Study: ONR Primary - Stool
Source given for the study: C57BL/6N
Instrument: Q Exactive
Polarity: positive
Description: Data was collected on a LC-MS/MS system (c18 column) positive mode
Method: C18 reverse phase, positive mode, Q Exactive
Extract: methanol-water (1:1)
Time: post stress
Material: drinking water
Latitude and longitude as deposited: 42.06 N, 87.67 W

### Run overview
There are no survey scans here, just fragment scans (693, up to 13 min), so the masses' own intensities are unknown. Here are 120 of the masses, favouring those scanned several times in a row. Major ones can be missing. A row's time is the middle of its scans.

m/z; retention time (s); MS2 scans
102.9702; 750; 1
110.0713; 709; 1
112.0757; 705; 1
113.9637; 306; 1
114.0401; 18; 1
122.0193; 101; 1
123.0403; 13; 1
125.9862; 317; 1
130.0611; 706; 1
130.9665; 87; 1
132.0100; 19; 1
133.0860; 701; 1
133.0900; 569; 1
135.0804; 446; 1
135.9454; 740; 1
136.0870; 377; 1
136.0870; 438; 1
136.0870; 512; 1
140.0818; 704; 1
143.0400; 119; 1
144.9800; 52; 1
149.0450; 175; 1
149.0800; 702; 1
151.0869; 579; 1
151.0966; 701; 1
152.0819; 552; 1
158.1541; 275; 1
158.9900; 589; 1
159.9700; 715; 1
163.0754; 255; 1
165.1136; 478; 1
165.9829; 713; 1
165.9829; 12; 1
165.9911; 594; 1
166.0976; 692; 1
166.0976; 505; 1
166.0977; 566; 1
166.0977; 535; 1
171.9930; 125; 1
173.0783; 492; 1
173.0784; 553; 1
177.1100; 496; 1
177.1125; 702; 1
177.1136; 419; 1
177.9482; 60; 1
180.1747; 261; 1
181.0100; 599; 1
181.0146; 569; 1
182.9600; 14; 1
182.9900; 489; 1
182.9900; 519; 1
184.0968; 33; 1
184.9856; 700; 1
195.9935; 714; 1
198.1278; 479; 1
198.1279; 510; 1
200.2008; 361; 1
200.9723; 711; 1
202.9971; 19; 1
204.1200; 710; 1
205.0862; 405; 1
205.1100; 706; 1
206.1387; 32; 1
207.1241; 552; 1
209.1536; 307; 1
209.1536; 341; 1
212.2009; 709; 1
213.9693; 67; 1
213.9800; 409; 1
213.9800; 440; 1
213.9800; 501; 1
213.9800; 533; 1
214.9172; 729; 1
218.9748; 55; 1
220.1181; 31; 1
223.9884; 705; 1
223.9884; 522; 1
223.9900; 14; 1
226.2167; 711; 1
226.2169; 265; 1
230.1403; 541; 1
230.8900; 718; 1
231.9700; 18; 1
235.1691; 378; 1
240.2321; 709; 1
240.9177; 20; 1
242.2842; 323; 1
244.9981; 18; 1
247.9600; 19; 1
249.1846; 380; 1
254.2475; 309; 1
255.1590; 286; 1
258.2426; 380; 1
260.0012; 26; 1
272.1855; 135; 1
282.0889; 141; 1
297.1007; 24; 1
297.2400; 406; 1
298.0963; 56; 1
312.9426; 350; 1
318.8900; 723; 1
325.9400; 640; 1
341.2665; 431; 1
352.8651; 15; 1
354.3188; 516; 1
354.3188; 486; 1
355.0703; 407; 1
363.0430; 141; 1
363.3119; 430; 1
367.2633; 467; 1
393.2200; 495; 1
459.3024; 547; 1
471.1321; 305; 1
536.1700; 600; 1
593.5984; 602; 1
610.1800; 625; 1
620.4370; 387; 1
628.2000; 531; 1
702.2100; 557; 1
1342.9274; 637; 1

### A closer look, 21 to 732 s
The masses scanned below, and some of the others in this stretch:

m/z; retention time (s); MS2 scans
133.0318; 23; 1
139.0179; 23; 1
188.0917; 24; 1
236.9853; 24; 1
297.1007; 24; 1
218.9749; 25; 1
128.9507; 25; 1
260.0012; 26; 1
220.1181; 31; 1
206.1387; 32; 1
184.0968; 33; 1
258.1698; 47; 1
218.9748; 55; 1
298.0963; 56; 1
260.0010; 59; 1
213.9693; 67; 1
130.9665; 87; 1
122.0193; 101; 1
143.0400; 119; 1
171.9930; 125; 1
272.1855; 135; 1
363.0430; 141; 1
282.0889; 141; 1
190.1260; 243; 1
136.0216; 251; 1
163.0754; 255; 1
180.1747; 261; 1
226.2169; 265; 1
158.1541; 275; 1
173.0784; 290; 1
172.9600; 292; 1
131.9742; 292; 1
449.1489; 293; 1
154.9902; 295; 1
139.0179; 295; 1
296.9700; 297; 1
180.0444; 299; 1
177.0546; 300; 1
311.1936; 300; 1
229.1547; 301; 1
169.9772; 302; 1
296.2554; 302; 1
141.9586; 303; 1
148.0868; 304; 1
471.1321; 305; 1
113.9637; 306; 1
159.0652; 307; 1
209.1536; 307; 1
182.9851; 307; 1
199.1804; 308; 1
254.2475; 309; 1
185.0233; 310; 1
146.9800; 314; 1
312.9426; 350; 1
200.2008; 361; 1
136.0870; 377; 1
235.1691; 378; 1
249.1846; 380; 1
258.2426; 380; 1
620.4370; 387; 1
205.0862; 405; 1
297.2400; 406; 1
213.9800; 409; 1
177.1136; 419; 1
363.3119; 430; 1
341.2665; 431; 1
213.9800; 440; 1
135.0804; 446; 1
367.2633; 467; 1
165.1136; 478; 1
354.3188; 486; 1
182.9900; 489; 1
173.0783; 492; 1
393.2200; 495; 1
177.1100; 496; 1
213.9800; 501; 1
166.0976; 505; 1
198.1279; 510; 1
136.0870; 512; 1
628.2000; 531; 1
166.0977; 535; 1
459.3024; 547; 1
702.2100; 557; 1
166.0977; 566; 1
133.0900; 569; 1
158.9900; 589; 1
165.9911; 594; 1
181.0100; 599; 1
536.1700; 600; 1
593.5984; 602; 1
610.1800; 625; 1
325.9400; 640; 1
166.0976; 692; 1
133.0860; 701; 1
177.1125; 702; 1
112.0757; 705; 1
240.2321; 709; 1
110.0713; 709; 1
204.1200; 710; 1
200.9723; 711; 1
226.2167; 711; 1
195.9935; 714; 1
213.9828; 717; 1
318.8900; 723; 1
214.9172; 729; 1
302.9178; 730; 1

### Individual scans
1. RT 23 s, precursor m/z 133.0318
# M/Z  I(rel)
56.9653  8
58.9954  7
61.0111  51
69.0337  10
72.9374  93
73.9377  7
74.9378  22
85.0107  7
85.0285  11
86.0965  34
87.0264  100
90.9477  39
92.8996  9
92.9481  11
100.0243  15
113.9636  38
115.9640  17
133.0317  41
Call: Neutral losses: CH2O2 to 87.0264, CH4S to 85.0285. No formula scored well. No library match.

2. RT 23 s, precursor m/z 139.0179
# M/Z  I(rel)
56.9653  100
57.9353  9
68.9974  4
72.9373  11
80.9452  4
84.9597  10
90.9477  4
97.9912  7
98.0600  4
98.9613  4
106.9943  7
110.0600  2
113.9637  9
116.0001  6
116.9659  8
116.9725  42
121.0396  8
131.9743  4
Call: Likely inorganic or metal-containing ion.

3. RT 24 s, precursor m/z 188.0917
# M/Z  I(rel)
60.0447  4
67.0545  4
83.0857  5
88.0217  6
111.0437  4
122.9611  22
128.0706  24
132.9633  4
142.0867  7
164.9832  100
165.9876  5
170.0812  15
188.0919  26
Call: Ion formula C8H14NO4+; adduct and structure open. This scan alone may not settle the call. Much of the strong signal is not assigned to this ion.

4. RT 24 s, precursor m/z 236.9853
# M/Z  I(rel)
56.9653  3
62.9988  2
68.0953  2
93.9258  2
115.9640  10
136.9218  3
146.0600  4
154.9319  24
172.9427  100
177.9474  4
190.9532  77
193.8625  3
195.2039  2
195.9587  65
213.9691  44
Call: Likely inorganic or metal-containing ion.

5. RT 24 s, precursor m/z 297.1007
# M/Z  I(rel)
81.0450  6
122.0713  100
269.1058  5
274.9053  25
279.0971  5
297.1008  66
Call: No formula scored well. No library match.

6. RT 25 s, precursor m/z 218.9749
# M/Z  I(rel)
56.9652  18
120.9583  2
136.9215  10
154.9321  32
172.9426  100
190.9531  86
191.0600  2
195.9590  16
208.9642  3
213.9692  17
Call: Likely inorganic or metal-containing ion.

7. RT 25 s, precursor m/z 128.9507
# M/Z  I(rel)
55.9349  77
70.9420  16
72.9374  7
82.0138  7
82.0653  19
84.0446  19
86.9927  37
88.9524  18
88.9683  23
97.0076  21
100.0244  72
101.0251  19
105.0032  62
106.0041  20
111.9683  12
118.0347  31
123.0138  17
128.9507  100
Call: Likely inorganic or metal-containing ion. This scan alone may not settle the call.

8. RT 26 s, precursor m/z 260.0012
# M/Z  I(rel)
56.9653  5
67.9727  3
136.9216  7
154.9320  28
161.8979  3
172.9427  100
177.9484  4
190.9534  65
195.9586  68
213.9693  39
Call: Likely inorganic or metal-containing ion.

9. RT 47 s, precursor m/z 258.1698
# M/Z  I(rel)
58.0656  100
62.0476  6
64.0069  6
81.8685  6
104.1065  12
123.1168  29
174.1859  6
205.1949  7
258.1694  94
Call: Likely formula C13H23NO4 ([M+H]+, ion C13H24NO4+).
Structure candidates for C13H23NO4 [M+H]+, most likely first: 4-oxo-4-(2,2,6,6-tetramethylpiperidin-4-yl)oxybutanoic acid, CC1(C)CC(OC(=O)CCC(=O)O)CC(C)(C)N1, p=10%; something else, p=90%
Peak formulas, by exact mass: m/z 258.1694 precursor; m/z 174.1859 C10H24NO+; m/z 123.1168 C9H15+; m/z 104.1065 C5H14NO+; m/z 58.0656 C3H8N+

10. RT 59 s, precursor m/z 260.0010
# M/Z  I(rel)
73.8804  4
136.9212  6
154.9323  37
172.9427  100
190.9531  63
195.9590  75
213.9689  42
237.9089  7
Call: Likely inorganic or metal-containing ion.

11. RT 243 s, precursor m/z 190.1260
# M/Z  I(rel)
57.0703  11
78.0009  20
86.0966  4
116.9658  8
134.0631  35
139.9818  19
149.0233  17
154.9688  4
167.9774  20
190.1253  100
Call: Likely formula C9H19NOS ([M+H]+, ion C9H20NOS+). This scan alone may not settle the call.
Peak formulas, by exact mass: m/z 190.1253 precursor; m/z 134.0631 C5H12NOS+; m/z 86.0966 C5H12N+; m/z 78.0009 CH4NOS+; m/z 57.0703 C4H9+

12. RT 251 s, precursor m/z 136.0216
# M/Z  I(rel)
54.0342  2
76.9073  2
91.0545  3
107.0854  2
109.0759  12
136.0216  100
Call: Tentative composition C7H6NS+.

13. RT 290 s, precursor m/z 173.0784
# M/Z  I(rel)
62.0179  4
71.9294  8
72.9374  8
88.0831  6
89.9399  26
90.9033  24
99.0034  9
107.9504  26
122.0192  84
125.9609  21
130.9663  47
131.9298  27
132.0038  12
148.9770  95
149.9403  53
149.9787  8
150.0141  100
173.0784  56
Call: Tentative composition C6H14NaO4+. This spectrum alone may not be enough to confirm it. Much of the strong signal is not assigned to this ion.

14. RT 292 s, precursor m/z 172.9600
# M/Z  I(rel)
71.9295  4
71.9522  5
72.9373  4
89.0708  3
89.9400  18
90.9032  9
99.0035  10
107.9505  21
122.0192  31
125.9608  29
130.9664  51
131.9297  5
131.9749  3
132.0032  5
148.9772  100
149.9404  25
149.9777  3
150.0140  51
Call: Likely inorganic or metal-containing ion.

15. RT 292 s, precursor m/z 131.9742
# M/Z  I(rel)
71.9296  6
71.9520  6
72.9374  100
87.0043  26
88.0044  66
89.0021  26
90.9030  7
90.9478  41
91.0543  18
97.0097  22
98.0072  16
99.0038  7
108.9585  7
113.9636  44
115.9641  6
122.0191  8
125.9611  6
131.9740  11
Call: Reads as iron adduct ion (FeC2H6NO2+).

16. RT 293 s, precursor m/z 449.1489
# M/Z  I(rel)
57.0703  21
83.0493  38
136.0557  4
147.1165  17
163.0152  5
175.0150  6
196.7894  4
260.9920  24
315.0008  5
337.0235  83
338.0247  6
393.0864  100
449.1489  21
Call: Likely formula C19H30O8P2 ([M+H]+, ion C19H31O8P2+).
Structure candidates for C19H30O8P2 [M+H]+, most likely first: CC(C)(C)c1ccc(OP2(=O)OCC3(COP(=O)(O)OC3)CO2)c(C(C)(C)C)c1, p=51%; something else, p=49%
Peak formulas, by exact mass: m/z 449.1489 precursor; m/z 393.0864 C15H23O8P2+; m/z 337.0235 C11H15O8P2+; m/z 260.9920 C5H11O8P2+; m/z 175.0150 C6H8O4P+; m/z 163.0152 C5H8O4P+; m/z 147.1165 C11H15+; m/z 83.0493 C5H7O+; m/z 57.0703 C4H9+

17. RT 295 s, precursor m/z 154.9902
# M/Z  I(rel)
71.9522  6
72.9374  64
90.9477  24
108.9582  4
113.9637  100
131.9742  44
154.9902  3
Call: Likely inorganic or metal-containing ion.

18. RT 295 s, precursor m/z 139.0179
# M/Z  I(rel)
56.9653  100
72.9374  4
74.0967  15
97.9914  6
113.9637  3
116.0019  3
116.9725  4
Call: Likely inorganic or metal-containing ion.

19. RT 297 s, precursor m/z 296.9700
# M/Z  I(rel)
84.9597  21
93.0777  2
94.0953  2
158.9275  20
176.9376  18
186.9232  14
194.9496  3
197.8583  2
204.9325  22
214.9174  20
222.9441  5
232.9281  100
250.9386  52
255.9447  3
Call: Likely inorganic or metal-containing ion.

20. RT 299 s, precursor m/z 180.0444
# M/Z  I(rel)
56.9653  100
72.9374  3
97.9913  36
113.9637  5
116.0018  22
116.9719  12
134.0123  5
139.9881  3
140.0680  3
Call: Reads as calcium adduct ion (CaC6H10N3O+).

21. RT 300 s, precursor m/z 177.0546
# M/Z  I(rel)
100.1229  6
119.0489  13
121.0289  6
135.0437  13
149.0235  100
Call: [M+H-H2O]+ of C10H10O4, probably Monoethyl phthalate, CCOC(=O)c1ccccc1C(=O)O.
Structure candidates for C10H10O4 [M+H-H2O]+, most likely first: Monoethyl phthalate, CCOC(=O)c1ccccc1C(=O)O, p=73%; something else, p=27%
Peak formulas, by exact mass: m/z 149.0235 C8H5O3+; m/z 135.0437 C8H7O2+; m/z 121.0289 C7H5O2+; m/z 119.0489 C8H7O+

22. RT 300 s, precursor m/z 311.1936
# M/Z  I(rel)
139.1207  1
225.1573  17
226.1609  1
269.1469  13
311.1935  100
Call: Tentative composition C14H28N2NaO4+. This scan alone may not settle the call.
Structure candidates for C14H28N2O4 [M+Na]+, most likely first: CC(C)OC(=O)NCCCCCCNC(=O)OC(C)C, p=16%; something else, p=84%
Peak formulas, by exact mass: m/z 311.1935 precursor; m/z 269.1469 C11H22N2NaO4+; m/z 225.1573 C10H22N2NaO2+

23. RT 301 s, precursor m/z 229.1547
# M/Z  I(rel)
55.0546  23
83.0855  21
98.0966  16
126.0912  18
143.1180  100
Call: Likely formula C11H20N2O3 ([M+H]+, ion C11H21N2O3+).
Peak formulas, by exact mass: m/z 143.1180 C7H15N2O+; m/z 126.0912 C7H12NO+; m/z 98.0966 C6H12N+; m/z 83.0855 C6H11+; m/z 55.0546 C4H7+

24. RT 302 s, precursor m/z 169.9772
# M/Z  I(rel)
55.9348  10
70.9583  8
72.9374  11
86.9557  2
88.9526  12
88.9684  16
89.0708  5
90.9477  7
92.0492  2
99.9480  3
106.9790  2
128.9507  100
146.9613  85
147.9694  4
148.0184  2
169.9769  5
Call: Likely inorganic or metal-containing ion.

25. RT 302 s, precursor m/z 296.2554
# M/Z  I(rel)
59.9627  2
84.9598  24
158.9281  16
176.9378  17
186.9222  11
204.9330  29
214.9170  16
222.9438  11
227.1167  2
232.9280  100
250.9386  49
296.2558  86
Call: Likely inorganic or metal-containing ion.

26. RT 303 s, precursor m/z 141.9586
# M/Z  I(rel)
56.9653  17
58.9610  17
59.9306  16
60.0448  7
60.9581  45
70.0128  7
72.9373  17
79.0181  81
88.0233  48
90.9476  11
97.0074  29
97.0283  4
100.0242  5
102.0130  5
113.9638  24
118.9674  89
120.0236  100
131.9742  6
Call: Likely inorganic or metal-containing ion. This scan alone may not settle the call.

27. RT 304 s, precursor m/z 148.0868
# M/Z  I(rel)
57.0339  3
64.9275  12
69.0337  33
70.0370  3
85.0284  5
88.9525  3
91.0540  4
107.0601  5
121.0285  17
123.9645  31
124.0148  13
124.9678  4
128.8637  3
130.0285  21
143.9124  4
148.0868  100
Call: Tentative composition C8H10N3+. This scan alone may not settle the call. Much of the strong signal is not assigned to this ion.

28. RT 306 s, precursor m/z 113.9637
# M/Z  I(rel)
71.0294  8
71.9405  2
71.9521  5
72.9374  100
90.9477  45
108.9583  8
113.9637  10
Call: Reads as iron adduct ion (FeC2H4NO+).

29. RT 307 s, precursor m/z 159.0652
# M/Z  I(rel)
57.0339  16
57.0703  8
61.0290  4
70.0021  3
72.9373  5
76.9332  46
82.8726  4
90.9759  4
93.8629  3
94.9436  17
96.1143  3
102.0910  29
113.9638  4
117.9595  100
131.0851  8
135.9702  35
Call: Likely inorganic or metal-containing ion. This scan alone may not settle the call.

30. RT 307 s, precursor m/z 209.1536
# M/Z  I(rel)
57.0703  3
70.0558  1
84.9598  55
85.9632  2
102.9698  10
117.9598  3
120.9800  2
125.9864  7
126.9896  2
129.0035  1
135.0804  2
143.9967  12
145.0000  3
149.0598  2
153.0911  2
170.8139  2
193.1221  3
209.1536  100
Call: Ion formula C13H21O2+; adduct and structure open. This scan alone may not settle the call.

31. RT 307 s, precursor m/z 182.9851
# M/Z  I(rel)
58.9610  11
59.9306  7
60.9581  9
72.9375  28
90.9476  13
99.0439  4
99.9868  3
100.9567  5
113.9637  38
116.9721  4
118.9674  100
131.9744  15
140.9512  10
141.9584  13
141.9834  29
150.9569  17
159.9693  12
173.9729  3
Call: Likely inorganic or metal-containing ion.

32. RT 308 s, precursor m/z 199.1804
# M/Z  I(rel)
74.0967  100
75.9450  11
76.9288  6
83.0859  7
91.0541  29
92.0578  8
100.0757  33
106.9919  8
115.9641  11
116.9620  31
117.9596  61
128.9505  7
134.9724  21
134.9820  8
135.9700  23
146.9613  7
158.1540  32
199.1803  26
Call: Tentative composition C11H23N2O+. This scan alone may not settle the call.
Peak formulas, by exact mass: m/z 199.1803 precursor; m/z 158.1540 C9H20NO+; m/z 100.0757 C5H10NO+; m/z 91.0541 C7H7+; m/z 83.0859 C6H11+; m/z 74.0967 C4H12N+

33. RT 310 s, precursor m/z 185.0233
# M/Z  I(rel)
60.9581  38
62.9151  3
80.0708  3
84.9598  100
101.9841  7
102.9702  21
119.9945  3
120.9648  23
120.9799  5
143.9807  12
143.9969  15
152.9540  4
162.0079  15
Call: Likely inorganic or metal-containing ion.

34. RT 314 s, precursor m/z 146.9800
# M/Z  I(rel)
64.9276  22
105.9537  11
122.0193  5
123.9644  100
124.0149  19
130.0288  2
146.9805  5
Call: Likely inorganic or metal-containing ion. This scan alone may not settle the call.

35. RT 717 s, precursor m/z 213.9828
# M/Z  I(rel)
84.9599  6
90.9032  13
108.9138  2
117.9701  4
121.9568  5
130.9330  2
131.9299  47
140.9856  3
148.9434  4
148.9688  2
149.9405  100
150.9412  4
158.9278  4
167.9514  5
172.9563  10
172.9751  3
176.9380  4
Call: Likely inorganic or metal-containing ion.

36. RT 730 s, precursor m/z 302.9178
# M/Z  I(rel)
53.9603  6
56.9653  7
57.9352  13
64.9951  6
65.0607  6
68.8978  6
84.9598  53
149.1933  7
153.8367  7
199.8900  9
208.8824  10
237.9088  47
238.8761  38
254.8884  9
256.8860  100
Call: Likely inorganic or metal-containing ion.

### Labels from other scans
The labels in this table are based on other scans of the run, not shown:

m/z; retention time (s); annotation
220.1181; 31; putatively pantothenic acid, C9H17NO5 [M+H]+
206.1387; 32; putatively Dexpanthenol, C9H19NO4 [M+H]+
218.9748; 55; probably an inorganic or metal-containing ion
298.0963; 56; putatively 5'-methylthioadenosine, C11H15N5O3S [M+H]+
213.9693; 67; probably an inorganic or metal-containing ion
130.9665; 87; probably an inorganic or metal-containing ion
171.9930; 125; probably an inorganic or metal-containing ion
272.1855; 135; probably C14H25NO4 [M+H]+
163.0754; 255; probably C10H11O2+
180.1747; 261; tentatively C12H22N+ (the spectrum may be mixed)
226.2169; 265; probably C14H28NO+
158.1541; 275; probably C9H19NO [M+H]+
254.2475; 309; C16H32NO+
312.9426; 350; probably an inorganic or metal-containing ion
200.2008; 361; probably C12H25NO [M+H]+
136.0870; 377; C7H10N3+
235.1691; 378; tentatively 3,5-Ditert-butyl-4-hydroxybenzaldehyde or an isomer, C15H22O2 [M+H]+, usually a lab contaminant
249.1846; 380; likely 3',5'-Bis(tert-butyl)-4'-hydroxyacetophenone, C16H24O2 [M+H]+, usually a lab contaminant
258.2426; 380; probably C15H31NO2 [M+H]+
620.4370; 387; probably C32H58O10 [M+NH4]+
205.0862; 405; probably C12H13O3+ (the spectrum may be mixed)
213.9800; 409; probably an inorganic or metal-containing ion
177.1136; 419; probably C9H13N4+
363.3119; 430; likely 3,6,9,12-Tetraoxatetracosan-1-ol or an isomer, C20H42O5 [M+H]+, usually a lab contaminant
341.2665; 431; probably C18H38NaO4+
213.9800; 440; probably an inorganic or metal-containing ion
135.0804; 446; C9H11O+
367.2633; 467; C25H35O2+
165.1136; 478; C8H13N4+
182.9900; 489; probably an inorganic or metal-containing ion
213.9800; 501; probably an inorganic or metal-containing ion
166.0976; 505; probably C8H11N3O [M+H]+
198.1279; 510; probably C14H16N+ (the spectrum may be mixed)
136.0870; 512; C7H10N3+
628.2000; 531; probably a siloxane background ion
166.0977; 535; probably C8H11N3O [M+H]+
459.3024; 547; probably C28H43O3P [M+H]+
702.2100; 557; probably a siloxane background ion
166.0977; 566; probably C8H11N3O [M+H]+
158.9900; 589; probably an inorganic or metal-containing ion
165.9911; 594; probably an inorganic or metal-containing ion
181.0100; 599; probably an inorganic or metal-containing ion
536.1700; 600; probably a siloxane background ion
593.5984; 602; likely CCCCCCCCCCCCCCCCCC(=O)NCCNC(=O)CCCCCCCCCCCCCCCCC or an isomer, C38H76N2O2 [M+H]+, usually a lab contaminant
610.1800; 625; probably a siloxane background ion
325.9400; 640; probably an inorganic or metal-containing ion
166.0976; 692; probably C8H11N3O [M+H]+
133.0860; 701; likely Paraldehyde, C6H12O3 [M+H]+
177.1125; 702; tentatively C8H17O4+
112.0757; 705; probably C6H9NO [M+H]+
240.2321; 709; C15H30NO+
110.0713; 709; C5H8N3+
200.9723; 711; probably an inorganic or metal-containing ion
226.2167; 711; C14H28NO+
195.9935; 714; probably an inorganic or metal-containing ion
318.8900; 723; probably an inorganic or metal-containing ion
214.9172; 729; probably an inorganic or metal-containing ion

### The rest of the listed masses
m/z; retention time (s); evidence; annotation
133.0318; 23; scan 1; unassigned
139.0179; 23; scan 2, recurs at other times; probably an inorganic or metal-containing ion (perhaps background, or a peak's tail)
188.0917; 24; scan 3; probably C8H14NO4+ (the spectrum may be mixed)
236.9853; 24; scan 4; probably an inorganic or metal-containing ion
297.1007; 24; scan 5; unassigned
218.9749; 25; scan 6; probably an inorganic or metal-containing ion
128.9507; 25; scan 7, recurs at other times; probably an inorganic or metal-containing ion (perhaps background, or a peak's tail)
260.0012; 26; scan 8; probably an inorganic or metal-containing ion
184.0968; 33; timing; probably [M+H-2H2O]+ of the molecule that gives 220.1181 (putatively pantothenic acid)
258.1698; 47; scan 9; probably C13H23NO4 [M+H]+
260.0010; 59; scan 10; probably an inorganic or metal-containing ion
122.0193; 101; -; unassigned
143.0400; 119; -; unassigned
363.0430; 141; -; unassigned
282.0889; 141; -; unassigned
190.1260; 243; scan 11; probably C9H19NOS [M+H]+
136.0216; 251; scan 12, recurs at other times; tentatively C7H6NS+ (perhaps background, or a peak's tail)
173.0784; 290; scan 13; tentatively C6H14NaO4+ (the spectrum may be mixed)
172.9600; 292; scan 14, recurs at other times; probably an inorganic or metal-containing ion (perhaps background, or a peak's tail)
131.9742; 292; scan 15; probably an iron adduct ion
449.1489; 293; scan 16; probably C19H30O8P2 [M+H]+
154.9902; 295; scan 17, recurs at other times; probably an inorganic or metal-containing ion (perhaps background, or a peak's tail)
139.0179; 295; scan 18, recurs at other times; probably an inorganic or metal-containing ion (perhaps background, or a peak's tail)
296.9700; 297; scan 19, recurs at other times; probably an inorganic or metal-containing ion (perhaps background, or a peak's tail)
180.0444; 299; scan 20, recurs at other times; probably a calcium adduct ion (perhaps background, or a peak's tail)
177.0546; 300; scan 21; likely Monoethyl phthalate, C10H10O4 [M+H-H2O]+, usually a lab contaminant
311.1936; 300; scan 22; tentatively C14H28N2NaO4+
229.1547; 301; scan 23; probably C11H20N2O3 [M+H]+
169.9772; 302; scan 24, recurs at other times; probably an inorganic or metal-containing ion (perhaps background, or a peak's tail)
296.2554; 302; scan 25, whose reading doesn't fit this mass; unassigned
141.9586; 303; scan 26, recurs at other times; probably an inorganic or metal-containing ion (perhaps background, or a peak's tail)
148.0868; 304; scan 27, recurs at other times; tentatively C8H10N3+ (the spectrum may be mixed) (perhaps background, or a peak's tail)
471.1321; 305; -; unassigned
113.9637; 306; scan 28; probably an iron adduct ion
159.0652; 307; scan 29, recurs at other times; probably an inorganic or metal-containing ion (perhaps background, or a peak's tail)
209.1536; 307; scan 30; probably C13H21O2+
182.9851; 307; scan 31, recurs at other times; probably an inorganic or metal-containing ion (perhaps background, or a peak's tail)
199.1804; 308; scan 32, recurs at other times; tentatively C11H23N2O+ (perhaps background, or a peak's tail)
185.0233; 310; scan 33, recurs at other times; probably an inorganic or metal-containing ion (perhaps background, or a peak's tail)
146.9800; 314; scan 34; probably an inorganic or metal-containing ion
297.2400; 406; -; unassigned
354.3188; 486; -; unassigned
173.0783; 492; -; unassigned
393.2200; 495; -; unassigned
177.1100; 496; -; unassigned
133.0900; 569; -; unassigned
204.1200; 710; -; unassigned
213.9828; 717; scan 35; probably an inorganic or metal-containing ion
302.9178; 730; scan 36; probably an inorganic or metal-containing ion

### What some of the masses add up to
- At 31 s, 2 masses probably come from one molecule, putatively pantothenic acid (C9H17NO5): 220.1181 [M+H]+ and 184.0968 [M+H-2H2O]+.